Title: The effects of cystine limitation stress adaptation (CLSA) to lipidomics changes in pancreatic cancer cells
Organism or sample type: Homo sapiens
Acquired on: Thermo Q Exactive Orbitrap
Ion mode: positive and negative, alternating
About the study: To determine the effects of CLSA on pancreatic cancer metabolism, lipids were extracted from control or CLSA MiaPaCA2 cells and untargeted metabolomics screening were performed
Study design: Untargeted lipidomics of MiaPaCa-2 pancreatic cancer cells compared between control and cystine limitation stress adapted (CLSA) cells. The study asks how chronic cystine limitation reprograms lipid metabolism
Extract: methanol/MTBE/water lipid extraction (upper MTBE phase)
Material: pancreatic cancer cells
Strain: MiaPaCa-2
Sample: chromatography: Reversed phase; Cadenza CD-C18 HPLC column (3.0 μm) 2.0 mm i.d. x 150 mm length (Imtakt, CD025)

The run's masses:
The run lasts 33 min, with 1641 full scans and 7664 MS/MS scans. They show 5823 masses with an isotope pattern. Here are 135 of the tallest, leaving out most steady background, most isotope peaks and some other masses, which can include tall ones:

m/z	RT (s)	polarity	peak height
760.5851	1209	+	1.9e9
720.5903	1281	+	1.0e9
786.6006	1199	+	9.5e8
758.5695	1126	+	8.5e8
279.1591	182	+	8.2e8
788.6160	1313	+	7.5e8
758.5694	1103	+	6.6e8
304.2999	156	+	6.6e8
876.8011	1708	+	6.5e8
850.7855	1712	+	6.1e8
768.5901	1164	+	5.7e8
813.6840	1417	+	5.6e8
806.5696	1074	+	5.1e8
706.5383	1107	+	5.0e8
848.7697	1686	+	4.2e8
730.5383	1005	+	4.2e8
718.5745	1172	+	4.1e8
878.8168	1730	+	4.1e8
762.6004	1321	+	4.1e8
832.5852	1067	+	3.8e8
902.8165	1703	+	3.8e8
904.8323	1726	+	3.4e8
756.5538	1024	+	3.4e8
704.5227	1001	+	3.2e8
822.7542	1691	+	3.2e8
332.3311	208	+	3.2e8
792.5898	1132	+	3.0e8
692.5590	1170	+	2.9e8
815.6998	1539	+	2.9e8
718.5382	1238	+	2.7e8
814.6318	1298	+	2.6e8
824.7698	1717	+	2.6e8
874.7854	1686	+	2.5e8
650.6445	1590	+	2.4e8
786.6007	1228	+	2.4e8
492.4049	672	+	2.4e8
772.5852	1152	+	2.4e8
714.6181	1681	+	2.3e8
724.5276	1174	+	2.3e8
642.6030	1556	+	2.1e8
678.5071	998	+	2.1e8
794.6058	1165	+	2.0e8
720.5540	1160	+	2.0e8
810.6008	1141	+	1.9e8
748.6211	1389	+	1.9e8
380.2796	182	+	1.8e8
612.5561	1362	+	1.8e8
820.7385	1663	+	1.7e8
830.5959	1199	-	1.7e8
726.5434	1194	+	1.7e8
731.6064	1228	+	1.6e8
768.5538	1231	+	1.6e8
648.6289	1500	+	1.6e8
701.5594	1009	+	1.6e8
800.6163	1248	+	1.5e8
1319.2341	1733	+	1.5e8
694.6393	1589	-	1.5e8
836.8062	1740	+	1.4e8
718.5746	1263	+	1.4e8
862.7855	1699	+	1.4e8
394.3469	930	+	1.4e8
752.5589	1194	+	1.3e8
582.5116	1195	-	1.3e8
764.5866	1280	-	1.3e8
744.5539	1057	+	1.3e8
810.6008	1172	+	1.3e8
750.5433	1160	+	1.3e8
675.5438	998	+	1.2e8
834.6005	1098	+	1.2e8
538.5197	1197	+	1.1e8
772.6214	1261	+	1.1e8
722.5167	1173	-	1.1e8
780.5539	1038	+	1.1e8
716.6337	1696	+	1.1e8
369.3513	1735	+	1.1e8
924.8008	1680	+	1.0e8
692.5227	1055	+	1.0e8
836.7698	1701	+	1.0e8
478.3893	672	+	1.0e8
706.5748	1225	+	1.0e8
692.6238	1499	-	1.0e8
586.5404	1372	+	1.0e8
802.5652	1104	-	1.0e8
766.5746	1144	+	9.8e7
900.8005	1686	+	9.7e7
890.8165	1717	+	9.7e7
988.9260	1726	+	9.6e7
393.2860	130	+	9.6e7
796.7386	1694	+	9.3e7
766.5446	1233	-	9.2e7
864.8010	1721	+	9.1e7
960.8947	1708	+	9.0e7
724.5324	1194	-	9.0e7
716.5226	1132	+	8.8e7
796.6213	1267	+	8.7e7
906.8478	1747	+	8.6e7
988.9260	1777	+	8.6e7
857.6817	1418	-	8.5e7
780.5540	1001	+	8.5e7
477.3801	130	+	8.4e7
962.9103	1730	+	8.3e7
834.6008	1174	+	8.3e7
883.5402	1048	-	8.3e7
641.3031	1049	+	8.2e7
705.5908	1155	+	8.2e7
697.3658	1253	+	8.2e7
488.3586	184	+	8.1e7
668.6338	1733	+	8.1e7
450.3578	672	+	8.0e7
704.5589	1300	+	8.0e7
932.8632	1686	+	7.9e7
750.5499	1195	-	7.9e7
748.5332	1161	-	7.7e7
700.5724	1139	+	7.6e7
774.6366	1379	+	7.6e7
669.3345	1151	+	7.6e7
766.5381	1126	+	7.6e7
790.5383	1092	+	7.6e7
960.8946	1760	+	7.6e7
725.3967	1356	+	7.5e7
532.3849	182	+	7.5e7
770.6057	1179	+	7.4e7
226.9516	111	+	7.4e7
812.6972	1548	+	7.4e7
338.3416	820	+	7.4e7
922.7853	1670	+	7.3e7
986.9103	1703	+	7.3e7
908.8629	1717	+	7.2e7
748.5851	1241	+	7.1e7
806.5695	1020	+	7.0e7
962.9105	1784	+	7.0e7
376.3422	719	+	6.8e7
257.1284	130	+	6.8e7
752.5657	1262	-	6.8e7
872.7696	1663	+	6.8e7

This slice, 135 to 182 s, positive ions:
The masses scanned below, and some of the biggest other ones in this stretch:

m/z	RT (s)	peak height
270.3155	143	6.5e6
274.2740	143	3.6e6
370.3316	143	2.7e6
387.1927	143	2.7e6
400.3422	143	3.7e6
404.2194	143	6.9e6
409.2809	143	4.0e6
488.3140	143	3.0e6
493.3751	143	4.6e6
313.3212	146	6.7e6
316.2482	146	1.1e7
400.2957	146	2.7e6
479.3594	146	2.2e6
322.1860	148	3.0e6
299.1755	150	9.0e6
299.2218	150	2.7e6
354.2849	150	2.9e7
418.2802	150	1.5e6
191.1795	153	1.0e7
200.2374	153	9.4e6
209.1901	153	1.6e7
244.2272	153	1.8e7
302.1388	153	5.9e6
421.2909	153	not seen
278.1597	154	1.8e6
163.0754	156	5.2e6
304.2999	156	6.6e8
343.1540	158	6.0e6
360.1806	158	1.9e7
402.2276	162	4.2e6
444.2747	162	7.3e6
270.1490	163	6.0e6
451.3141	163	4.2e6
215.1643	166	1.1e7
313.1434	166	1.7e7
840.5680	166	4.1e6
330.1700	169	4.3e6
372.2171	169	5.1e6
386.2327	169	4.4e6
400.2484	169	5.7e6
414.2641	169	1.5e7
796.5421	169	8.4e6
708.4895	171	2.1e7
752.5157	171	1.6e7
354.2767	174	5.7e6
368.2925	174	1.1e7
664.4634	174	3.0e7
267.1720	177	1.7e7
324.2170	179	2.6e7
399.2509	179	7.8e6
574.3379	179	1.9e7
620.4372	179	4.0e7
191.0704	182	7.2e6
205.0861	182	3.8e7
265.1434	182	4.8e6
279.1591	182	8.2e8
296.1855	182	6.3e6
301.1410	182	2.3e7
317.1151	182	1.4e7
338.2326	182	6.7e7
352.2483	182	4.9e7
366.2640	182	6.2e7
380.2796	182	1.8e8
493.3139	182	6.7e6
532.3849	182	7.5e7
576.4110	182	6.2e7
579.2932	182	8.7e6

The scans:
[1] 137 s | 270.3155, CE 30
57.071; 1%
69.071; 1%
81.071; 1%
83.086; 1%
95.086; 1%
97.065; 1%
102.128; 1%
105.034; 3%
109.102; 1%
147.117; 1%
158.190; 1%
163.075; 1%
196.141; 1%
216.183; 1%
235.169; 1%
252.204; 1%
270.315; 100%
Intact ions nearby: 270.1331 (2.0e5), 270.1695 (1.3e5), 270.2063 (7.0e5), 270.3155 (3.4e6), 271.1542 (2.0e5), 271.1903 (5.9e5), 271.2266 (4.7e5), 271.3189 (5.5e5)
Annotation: Tentative composition C18H40N+.

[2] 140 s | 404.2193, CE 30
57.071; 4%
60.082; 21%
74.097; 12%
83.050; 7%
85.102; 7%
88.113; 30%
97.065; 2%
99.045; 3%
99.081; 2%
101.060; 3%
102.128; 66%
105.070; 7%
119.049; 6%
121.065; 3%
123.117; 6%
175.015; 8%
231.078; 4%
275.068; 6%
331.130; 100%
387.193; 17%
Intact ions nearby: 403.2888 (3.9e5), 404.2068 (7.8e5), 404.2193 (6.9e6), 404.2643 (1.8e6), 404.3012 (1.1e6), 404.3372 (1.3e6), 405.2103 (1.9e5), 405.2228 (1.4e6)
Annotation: Neutral losses: NH3 to 387.193. Low-mass fragments fit 123.117 C9H15+, 105.070 C8H9+, 102.128 C6H16N+, 88.113 C5H14N+, 85.102 C6H13+, 83.050 C5H7O+, 74.097 C4H12N+, 60.082 C3H10N+. Formula candidates: C19H35NO6P+ 0.45; C21H30N3O5+ 0.28.

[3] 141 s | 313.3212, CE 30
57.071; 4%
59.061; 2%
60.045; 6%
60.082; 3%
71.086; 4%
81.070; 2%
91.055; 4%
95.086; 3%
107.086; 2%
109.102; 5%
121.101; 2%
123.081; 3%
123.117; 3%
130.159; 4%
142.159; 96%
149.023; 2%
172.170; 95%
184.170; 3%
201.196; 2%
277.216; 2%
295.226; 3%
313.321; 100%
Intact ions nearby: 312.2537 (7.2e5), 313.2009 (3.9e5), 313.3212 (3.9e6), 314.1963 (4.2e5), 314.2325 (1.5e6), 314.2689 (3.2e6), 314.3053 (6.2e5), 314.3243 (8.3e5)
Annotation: Likely formula C19H40N2O ([M+H]+, ion C19H41N2O+). Confidence 0.95. Likely class: Carboxylic acids and derivatives.
Assigned peaks:
57.071 = C4H9+
60.045 = C2H6NO+
71.086 = C5H11+
91.055 = C7H7+
109.102 = C8H13+
130.159 = C8H20N+
142.159 = C9H20N+
172.170 = C10H22NO+
313.321 = precursor

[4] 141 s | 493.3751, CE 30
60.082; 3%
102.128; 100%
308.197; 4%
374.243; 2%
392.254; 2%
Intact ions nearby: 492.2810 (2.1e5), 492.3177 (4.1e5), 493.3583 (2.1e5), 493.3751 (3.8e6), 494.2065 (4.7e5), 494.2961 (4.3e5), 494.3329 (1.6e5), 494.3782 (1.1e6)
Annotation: Formula candidates: C27H49N4O4+ 0.69. Top candidate: [M+H]+ of C27H48N4O4. Assuming C27H49N4O4+: assigned ions: 308.197 C16H26N3O3+, 102.128 C6H16N+.

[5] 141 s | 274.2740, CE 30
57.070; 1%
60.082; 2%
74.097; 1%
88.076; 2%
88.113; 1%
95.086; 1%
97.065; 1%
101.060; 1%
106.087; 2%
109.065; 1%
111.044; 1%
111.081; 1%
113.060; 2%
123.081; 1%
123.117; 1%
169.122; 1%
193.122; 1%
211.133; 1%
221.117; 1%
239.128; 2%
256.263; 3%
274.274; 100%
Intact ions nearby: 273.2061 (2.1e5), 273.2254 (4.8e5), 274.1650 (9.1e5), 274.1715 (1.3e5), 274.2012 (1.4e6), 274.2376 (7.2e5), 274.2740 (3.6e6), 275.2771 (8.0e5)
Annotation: Composition C16H36NO2+; not identified further. Confidence 1.00. Likely class: Fatty Acyls.
Assigned peaks:
57.070 = C4H9+
95.086 = C7H11+
97.065 = C6H9O+
101.060 = C5H9O2+
111.081 = C7H11O+
123.117 = C9H15+
256.263 = C16H34NO+
274.274 = precursor

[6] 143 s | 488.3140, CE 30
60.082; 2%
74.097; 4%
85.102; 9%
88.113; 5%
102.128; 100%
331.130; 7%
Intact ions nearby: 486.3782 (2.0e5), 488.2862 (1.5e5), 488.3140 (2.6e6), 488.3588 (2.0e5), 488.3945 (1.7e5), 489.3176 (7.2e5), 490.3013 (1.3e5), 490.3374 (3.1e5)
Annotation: Formula candidates: C25H47NO6P+ 0.81. Top candidate: [M+H]+ of C25H46NO6P. Assuming C25H47NO6P+: fragments: 331.130 C15H24O6P+, 102.128 C6H16N+, 88.113 C5H14N+, 85.102 C6H13+.

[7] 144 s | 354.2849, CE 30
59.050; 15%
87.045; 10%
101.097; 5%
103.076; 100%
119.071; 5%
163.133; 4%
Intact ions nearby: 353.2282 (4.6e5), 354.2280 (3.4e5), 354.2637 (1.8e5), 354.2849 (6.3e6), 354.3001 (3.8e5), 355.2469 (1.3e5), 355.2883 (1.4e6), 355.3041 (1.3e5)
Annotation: Likely formula C17H36O6 ([M+NH4]+, ion C17H40NO6+). Confidence 0.95.
Structure candidates for C17H36O6 [M+NH4]+, most likely first:
CCCCOCCOCCOCOCCOCCOCCCC, p=0.42
none of these, p=0.58
Assigned peaks:
59.050 = C3H7O+
87.045 = C4H7O2+
101.097 = C6H13O+
103.076 = C5H11O2+
119.071 = C5H11O3+

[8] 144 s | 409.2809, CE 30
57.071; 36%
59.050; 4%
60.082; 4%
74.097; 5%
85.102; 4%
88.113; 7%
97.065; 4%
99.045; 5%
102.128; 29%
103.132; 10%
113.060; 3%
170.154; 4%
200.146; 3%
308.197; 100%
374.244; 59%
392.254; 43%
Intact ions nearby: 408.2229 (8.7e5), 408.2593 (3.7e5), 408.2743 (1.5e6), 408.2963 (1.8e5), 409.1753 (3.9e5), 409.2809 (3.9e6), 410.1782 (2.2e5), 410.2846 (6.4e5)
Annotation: Tentative composition C21H37N4O4+. Confidence 0.57.
Assigned peaks:
57.071 = C4H9+
59.050 = C3H7O+
74.097 = C4H12N+
85.102 = C6H13+
88.113 = C5H14N+
97.065 = C6H9O+
99.045 = C5H7O2+
102.128 = C6H16N+
170.154 = C10H20NO+
308.197 = C16H26N3O3+
374.244 = C21H32N3O3+
392.254 = C21H34N3O4+

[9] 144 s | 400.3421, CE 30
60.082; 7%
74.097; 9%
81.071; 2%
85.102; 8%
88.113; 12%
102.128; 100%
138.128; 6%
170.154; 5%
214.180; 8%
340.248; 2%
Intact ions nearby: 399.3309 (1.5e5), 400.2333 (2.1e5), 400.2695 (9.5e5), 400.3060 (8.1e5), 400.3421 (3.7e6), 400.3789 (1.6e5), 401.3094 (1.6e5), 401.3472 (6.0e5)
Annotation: Composition C23H46NO4+; not identified further. Confidence 0.98.
Assigned peaks:
60.082 = C3H10N+
74.097 = C4H12N+
85.102 = C6H13+
88.113 = C5H14N+
102.128 = C6H16N+
138.128 = C9H16N+
170.154 = C10H20NO+
214.180 = C12H24NO2+

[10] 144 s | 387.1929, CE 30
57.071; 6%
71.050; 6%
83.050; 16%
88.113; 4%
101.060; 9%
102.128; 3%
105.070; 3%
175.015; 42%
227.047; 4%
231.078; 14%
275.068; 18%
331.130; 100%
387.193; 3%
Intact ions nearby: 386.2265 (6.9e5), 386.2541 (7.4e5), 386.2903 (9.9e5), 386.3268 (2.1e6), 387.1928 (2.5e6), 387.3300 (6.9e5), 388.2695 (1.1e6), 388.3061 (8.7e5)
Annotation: Tentative composition C21H27N2O5+. Confidence 0.75.
Assigned peaks:
57.071 = C4H9+
71.050 = C4H7O+
83.050 = C5H7O+
101.060 = C5H9O2+
275.068 = C13H11N2O5+
331.130 = C17H19N2O5+
387.193 = precursor

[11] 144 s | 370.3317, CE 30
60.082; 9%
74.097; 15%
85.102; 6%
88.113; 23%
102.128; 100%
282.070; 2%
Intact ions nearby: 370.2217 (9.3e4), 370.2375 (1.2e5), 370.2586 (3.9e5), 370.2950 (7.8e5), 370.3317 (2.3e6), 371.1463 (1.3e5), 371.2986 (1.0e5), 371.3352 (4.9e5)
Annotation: Composition C22H44NO3+; not identified further. Confidence 0.91.
Assigned peaks:
60.082 = C3H10N+
74.097 = C4H12N+
85.102 = C6H13+
88.113 = C5H14N+
102.128 = C6H16N+

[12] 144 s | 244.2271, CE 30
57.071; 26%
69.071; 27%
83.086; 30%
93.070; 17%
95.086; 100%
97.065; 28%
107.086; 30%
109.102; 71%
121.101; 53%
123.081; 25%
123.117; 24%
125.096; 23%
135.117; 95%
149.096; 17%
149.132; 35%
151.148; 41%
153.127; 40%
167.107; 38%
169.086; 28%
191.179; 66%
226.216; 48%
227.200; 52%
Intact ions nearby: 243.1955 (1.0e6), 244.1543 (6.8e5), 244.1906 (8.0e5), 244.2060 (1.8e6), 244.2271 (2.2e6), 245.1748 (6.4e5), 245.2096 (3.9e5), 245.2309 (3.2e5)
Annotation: Composition C14H30NO2+; not identified further. Confidence 0.94.
Assigned peaks:
57.071 = C4H9+
69.071 = C5H9+
83.086 = C6H11+
93.070 = C7H9+
95.086 = C7H11+
97.065 = C6H9O+
107.086 = C8H11+
109.102 = C8H13+
121.101 = C9H13+
123.081 = C8H11O+
123.117 = C9H15+
125.096 = C8H13O+
149.132 = C11H17+
151.148 = C11H19+
191.179 = C14H23+
226.216 = C14H28NO+
227.200 = C14H27O2+

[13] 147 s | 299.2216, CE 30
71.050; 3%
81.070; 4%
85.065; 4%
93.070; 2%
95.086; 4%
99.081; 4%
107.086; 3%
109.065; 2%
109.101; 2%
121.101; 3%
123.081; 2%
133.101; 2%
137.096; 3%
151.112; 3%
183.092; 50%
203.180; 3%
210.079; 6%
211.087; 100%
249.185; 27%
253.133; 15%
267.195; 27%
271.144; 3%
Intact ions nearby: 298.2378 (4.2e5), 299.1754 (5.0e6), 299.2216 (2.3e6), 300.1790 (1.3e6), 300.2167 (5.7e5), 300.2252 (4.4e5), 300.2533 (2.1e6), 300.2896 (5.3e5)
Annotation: Tentative composition C17H31O4+. Much of the strong signal is not assigned to this ion. The spectrum may be mixed.

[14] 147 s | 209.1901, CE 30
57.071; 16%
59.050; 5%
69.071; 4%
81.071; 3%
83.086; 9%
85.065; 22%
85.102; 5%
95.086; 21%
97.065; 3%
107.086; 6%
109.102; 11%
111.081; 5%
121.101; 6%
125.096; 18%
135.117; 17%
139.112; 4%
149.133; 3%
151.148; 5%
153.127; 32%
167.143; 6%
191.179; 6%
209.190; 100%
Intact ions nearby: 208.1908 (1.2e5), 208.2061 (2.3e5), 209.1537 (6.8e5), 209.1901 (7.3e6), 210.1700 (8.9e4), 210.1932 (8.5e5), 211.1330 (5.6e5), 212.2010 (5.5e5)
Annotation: Elutes with scan 12, and together they fit one molecule, C14H26O2, as [M+NH4]+ there and [M+H-H2O]+ here. That would make the ion C14H25O+.
Assigned peaks:
57.071 = C4H9+
59.050 = C3H7O+
69.071 = C5H9+
81.071 = C6H9+
83.086 = C6H11+
85.065 = C5H9O+
85.102 = C6H13+
95.086 = C7H11+
97.065 = C6H9O+
107.086 = C8H11+
109.102 = C8H13+
111.081 = C7H11O+
121.101 = C9H13+
125.096 = C8H13O+
135.117 = C10H15+
139.112 = C9H15O+
149.133 = C11H17+
151.148 = C11H19+
153.127 = C10H17O+
167.143 = C11H19O+
191.179 = C14H23+
209.190 = precursor

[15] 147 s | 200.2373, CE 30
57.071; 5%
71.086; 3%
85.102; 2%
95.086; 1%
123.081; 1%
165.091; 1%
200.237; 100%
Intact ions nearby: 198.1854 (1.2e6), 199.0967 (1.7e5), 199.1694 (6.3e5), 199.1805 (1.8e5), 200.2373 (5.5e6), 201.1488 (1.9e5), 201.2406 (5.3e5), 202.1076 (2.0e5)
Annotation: Composition C13H30N+; not identified further. Confidence 1.00. Likely class: Organonitrogen compounds.
Assigned peaks:
57.071 = C4H9+
71.086 = C5H11+
85.102 = C6H13+
200.237 = precursor

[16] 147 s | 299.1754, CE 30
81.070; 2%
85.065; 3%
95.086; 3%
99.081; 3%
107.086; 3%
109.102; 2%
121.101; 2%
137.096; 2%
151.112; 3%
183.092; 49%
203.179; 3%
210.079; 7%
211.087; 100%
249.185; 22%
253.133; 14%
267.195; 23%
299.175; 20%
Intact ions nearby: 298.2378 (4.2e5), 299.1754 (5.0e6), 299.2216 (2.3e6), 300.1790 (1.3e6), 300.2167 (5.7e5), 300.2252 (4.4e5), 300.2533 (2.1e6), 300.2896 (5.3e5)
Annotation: Tentative composition C18H23N2O2+. Confidence 0.53.
Assigned peaks:
183.092 = C12H11N2+
211.087 = C13H11N2O+
253.133 = C16H17N2O+
299.175 = precursor

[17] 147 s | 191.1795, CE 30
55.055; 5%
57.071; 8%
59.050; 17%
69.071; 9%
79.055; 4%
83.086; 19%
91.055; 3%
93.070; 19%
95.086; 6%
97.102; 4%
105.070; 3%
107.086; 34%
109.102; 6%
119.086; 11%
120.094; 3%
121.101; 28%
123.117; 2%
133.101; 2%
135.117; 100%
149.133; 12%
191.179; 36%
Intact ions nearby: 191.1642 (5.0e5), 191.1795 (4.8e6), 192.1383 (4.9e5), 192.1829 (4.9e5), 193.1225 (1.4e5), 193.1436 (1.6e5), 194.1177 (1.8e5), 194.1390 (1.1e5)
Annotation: Elutes with scan 12, and together they fit one molecule, C14H26O2, as [M+NH4]+ there and [M+H-2H2O]+ here. So this ion is probably C14H23+.
Assigned peaks:
55.055 = C4H7+
57.071 = C4H9+
69.071 = C5H9+
83.086 = C6H11+
93.070 = C7H9+
95.086 = C7H11+
107.086 = C8H11+
109.102 = C8H13+
119.086 = C9H11+
121.101 = C9H13+
135.117 = C10H15+
149.133 = C11H17+
191.179 = precursor

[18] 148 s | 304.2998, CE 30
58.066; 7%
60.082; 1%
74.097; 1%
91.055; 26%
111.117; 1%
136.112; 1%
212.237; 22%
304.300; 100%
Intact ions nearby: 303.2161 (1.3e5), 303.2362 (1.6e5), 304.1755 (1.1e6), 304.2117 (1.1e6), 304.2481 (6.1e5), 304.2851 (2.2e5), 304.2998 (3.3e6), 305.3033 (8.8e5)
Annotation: Benzododecinium, CCCCCCCCCCCC[N+](C)(C)Cc1ccccc1 or a close isomer (C21H38N, [M]+). Confidence 0.95. Likely class: Benzene and substituted derivatives.
Structure candidates for C21H38N [M]+, most likely first:
Benzododecinium, CCCCCCCCCCCC[N+](C)(C)Cc1ccccc1, p=0.48
none of these, p=0.52
Assigned peaks:
58.066 = C3H8N+
91.055 = C7H7+
212.237 = C14H30N+
304.300 = precursor

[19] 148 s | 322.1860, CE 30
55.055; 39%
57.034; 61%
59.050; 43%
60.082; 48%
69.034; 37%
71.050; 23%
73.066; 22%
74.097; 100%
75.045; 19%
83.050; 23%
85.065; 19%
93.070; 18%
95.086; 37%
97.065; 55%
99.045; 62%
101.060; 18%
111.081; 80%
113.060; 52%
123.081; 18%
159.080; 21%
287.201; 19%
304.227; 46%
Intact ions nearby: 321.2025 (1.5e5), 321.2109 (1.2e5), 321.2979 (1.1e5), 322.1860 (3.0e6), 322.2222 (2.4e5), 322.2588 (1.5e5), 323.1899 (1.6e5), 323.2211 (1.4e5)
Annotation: Formula candidates: C14H28NO7+ 0.71. Assuming C14H28NO7+: peaks explained: 159.080 C11H11O+, 123.081 C8H11O+, 113.060 C6H9O2+, 111.081 C7H11O+, 101.060 C5H9O2+, 99.045 C5H7O2+, 97.065 C6H9O+, 95.086 C7H11+, 93.070 C7H9+, 85.065 C5H9O+, 83.050 C5H7O+, 75.045 C3H7O2+, 73.066 C4H9O+, 71.050 C4H7O+, 69.034 C4H5O+, 59.050 C3H7O+, 57.034 C3H5O+, 55.055 C4H7+.

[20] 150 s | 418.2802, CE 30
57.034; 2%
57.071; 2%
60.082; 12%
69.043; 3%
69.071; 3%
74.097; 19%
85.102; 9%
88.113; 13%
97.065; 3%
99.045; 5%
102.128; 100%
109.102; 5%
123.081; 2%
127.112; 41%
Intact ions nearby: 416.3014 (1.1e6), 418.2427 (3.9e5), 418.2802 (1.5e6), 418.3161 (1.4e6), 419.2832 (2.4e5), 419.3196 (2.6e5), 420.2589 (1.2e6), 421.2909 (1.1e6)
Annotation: Tentative composition C21H40NO7+. The call may need more than this one scan. Confidence 0.70. The spectrum may be mixed.
Assigned peaks:
85.102 = C6H13+
99.045 = C5H7O2+
109.102 = C8H13+
127.112 = C8H15O+

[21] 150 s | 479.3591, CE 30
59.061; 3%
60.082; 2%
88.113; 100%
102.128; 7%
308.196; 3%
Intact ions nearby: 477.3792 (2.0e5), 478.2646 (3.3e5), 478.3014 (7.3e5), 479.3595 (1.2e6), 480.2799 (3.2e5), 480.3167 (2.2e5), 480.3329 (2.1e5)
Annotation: Low-mass fragments fit 102.128 C6H16N+, 88.113 C5H14N+. Formula candidates: C26H47N4O4+ 0.46.

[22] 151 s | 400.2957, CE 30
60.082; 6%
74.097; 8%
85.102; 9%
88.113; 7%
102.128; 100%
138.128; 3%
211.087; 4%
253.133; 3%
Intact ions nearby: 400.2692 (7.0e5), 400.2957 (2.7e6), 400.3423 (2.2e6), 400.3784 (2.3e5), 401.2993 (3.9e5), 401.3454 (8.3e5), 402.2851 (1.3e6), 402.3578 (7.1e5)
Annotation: Formula candidates: C24H38N3O2+ 0.79. Top candidate: [M+H]+ of C24H37N3O2. Assuming C24H38N3O2+: peaks explained: 211.087 C13H11N2O+, 102.128 C6H16N+, 88.113 C5H14N+, 85.102 C6H13+, 74.097 C4H12N+, 60.082 C3H10N+. The spectrum may be mixed.

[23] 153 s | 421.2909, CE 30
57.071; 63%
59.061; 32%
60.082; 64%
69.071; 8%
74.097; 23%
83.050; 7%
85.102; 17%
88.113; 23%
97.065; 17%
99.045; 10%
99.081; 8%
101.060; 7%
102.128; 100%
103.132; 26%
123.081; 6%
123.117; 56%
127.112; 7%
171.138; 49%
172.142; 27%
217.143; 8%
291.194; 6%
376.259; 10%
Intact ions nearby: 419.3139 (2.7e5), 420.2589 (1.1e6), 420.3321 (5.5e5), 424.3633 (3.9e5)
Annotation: Low-mass fragments fit 171.138 C10H19O2+, 127.112 C8H15O+, 123.117 C9H15+, 123.081 C8H11O+, 102.128 C6H16N+, 101.060 C5H9O2+, 99.081 C6H11O+, 99.045 C5H7O2+, 97.065 C6H9O+, 88.113 C5H14N+, 85.102 C6H13+, 83.050 C5H7O+, 74.097 C4H12N+, 69.071 C5H9+.

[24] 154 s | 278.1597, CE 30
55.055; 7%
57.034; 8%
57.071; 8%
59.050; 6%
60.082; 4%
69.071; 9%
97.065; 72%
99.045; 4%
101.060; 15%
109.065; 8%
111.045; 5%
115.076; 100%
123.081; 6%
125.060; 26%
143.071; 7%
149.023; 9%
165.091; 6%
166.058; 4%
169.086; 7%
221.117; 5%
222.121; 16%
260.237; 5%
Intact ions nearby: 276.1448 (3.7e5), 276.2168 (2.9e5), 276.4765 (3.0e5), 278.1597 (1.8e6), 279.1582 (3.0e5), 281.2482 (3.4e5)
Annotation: Likely formula C12H20O6 ([M+NH4]+, ion C12H24NO6+). Confidence 0.80.
Assigned peaks:
55.055 = C4H7+
57.034 = C3H5O+
57.071 = C4H9+
59.050 = C3H7O+
69.071 = C5H9+
97.065 = C6H9O+
99.045 = C5H7O2+
101.060 = C5H9O2+
109.065 = C7H9O+
111.045 = C6H7O2+
115.076 = C6H11O2+
123.081 = C8H11O+
125.060 = C7H9O2+
143.071 = C7H11O3+
149.023 = C8H5O3+
165.091 = C10H13O2+
169.086 = C9H13O3+

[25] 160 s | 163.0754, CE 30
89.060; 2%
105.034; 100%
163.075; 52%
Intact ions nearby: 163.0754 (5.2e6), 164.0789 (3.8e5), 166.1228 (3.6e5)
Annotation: Likely formula C10H10O2 ([M+H]+, ion C10H11O2+). Confidence 0.77.
Structure candidates for C10H10O2 [M+H]+, most likely first:
Allyl benzoate, C=CCOC(=O)c1ccccc1, p=0.33
1-hexa-1,3,5-triynoxybutan-2-ol, C#CC#CC#COCC(O)CC, p=0.09
Benzoylacetone, CC(=O)CC(=O)c1ccccc1, p=0.07
none of these, p=0.51
Assigned peaks:
105.034 = C7H5O+
163.075 = precursor

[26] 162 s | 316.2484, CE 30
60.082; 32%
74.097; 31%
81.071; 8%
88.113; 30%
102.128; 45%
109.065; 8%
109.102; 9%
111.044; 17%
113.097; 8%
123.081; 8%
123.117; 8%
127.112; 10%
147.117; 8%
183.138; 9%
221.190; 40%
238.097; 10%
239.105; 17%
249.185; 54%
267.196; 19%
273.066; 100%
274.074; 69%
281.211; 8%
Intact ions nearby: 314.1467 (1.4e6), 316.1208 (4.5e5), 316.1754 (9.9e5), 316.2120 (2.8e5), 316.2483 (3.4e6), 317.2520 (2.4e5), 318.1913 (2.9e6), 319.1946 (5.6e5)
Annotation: Tentative composition C17H34NO4+. Confidence 0.54.
Assigned peaks:
60.082 = C3H10N+
74.097 = C4H12N+
81.071 = C6H9+
88.113 = C5H14N+
102.128 = C6H16N+
109.065 = C7H9O+
109.102 = C8H13+
111.044 = C6H7O2+
113.097 = C7H13O+
123.081 = C8H11O+
123.117 = C9H15+
127.112 = C8H15O+
147.117 = C11H15+
183.138 = C11H19O2+
221.190 = C15H25O+
249.185 = C16H25O2+
267.196 = C16H27O3+
281.211 = C17H29O3+

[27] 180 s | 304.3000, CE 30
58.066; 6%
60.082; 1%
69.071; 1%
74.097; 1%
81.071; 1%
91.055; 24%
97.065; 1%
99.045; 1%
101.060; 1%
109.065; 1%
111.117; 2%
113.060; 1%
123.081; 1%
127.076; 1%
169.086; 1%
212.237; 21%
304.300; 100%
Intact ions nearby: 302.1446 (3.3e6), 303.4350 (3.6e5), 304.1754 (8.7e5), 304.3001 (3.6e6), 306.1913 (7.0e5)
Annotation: Benzododecinium, CCCCCCCCCCCC[N+](C)(C)Cc1ccccc1 or a close isomer (C21H38N, [M]+). Confidence 0.93. Likely class: Benzene and substituted derivatives.
Structure candidates for C21H38N [M]+, most likely first:
Benzododecinium, CCCCCCCCCCCC[N+](C)(C)Cc1ccccc1, p=0.47
none of these, p=0.53
Assigned peaks:
58.066 = C3H8N+
91.055 = C7H7+
111.117 = C8H15+
212.237 = C14H30N+
304.300 = precursor

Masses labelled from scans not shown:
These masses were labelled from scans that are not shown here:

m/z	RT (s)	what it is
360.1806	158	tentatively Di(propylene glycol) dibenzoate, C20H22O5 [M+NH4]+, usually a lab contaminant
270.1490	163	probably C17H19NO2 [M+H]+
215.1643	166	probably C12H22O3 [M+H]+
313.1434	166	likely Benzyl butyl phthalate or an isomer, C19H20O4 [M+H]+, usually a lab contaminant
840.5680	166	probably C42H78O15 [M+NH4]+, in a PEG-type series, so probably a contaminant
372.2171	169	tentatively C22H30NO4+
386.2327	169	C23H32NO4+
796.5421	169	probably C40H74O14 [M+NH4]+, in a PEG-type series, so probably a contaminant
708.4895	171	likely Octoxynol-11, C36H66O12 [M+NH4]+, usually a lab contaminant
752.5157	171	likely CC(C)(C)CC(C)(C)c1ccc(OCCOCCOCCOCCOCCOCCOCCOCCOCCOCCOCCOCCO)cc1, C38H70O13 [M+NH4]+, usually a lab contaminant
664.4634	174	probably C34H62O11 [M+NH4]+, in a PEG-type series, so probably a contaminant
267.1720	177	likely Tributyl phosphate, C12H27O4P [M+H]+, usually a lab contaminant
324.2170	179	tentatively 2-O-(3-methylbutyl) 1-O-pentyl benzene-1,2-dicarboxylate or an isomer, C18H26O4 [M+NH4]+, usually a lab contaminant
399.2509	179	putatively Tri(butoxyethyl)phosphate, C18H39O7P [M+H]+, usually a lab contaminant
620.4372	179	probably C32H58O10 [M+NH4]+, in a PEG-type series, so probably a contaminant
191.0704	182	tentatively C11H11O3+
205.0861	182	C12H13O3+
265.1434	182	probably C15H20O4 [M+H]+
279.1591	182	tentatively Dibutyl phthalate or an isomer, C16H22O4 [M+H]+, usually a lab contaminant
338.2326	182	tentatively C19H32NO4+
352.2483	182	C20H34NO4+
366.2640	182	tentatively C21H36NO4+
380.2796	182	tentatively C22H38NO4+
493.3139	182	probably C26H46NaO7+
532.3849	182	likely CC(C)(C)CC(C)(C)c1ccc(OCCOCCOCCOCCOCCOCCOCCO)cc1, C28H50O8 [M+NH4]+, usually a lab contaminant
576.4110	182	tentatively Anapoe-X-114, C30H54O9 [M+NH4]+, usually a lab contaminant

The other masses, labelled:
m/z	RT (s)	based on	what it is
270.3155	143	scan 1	tentatively C18H40N+
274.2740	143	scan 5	C16H36NO2+
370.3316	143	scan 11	C22H44NO3+
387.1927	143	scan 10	tentatively C21H27N2O5+
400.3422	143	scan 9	C23H46NO4+
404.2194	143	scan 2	unknown
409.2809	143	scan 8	tentatively C21H37N4O4+
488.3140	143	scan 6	unknown
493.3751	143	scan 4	unknown
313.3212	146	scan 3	probably C19H40N2O [M+H]+
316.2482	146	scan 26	tentatively C17H34NO4+
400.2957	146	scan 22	unknown
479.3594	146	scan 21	unknown
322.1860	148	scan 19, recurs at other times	unknown (perhaps background, or a peak's tail)
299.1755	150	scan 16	tentatively C18H23N2O2+
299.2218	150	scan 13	tentatively C17H31O4+ (the spectrum may be mixed)
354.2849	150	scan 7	probably C17H36O6 [M+NH4]+
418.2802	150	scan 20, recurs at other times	tentatively C21H40NO7+ (the spectrum may be mixed) (perhaps background, or a peak's tail)
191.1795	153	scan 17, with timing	probably [M+H-2H2O]+ of the molecule that gives 244.2272 (C14H26O2)
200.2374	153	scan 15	C13H30N+
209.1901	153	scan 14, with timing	probably [M+H-H2O]+ of the molecule that gives 244.2272 (C14H26O2)
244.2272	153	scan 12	C14H30NO2+, which with 209.1901 and 191.1795 fits [M+NH4]+ of C14H26O2
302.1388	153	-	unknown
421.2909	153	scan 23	unknown
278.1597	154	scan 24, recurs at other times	probably C12H20O6 [M+NH4]+ (perhaps background, or a peak's tail)
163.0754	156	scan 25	probably C10H10O2 [M+H]+
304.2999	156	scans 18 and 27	Benzododecinium or an isomer, C21H38N [M]+, usually a lab contaminant
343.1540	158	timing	probably [M+H]+ of the molecule that gives 360.1806 (tentatively Di(propylene glycol) dibenzoate), usually a lab contaminant
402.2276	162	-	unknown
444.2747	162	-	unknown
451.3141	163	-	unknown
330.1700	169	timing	probably [M+NH4]+ of the molecule that gives 313.1434 (likely Benzyl butyl phthalate or an isomer), usually a lab contaminant
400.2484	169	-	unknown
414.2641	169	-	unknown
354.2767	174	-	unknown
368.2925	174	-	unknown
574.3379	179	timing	probably [2M+NH4]+ of the molecule that gives 279.1591 (tentatively Dibutyl phthalate or an isomer), usually a lab contaminant
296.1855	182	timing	probably [M+NH4]+ of the molecule that gives 279.1591 (tentatively Dibutyl phthalate or an isomer), usually a lab contaminant
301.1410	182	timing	probably [M+Na]+ of the molecule that gives 279.1591 (tentatively Dibutyl phthalate or an isomer), usually a lab contaminant
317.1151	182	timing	probably [M+K]+ of the molecule that gives 279.1591 (tentatively Dibutyl phthalate or an isomer), usually a lab contaminant
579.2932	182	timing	probably [2M+Na]+ of the molecule that gives 279.1591 (tentatively Dibutyl phthalate or an isomer), usually a lab contaminant

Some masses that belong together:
- At 153 s, 3 masses probably come from one molecule, C14H26O2: 244.2272 [M+NH4]+, 209.1901 [M+H-H2O]+ and 191.1795 [M+H-2H2O]+.
- At 158 s, 2 masses probably come from one molecule, tentatively Di(propylene glycol) dibenzoate (C20H22O5), usually a lab contaminant: 360.1806 [M+NH4]+ and 343.1540 [M+H]+.
- At 166 s, 2 masses probably come from one molecule, likely Benzyl butyl phthalate or an isomer (C19H20O4), usually a lab contaminant: 313.1434 [M+H]+ and 330.1700 [M+NH4]+.
- At 182 s, 6 masses probably come from one molecule, tentatively Dibutyl phthalate or an isomer (C16H22O4), usually a lab contaminant: 279.1591 [M+H]+, 301.1410 [M+Na]+, 296.1855 [M+NH4]+, 317.1151 [M+K]+, 579.2932 [2M+Na]+ and 574.3379 [2M+NH4]+.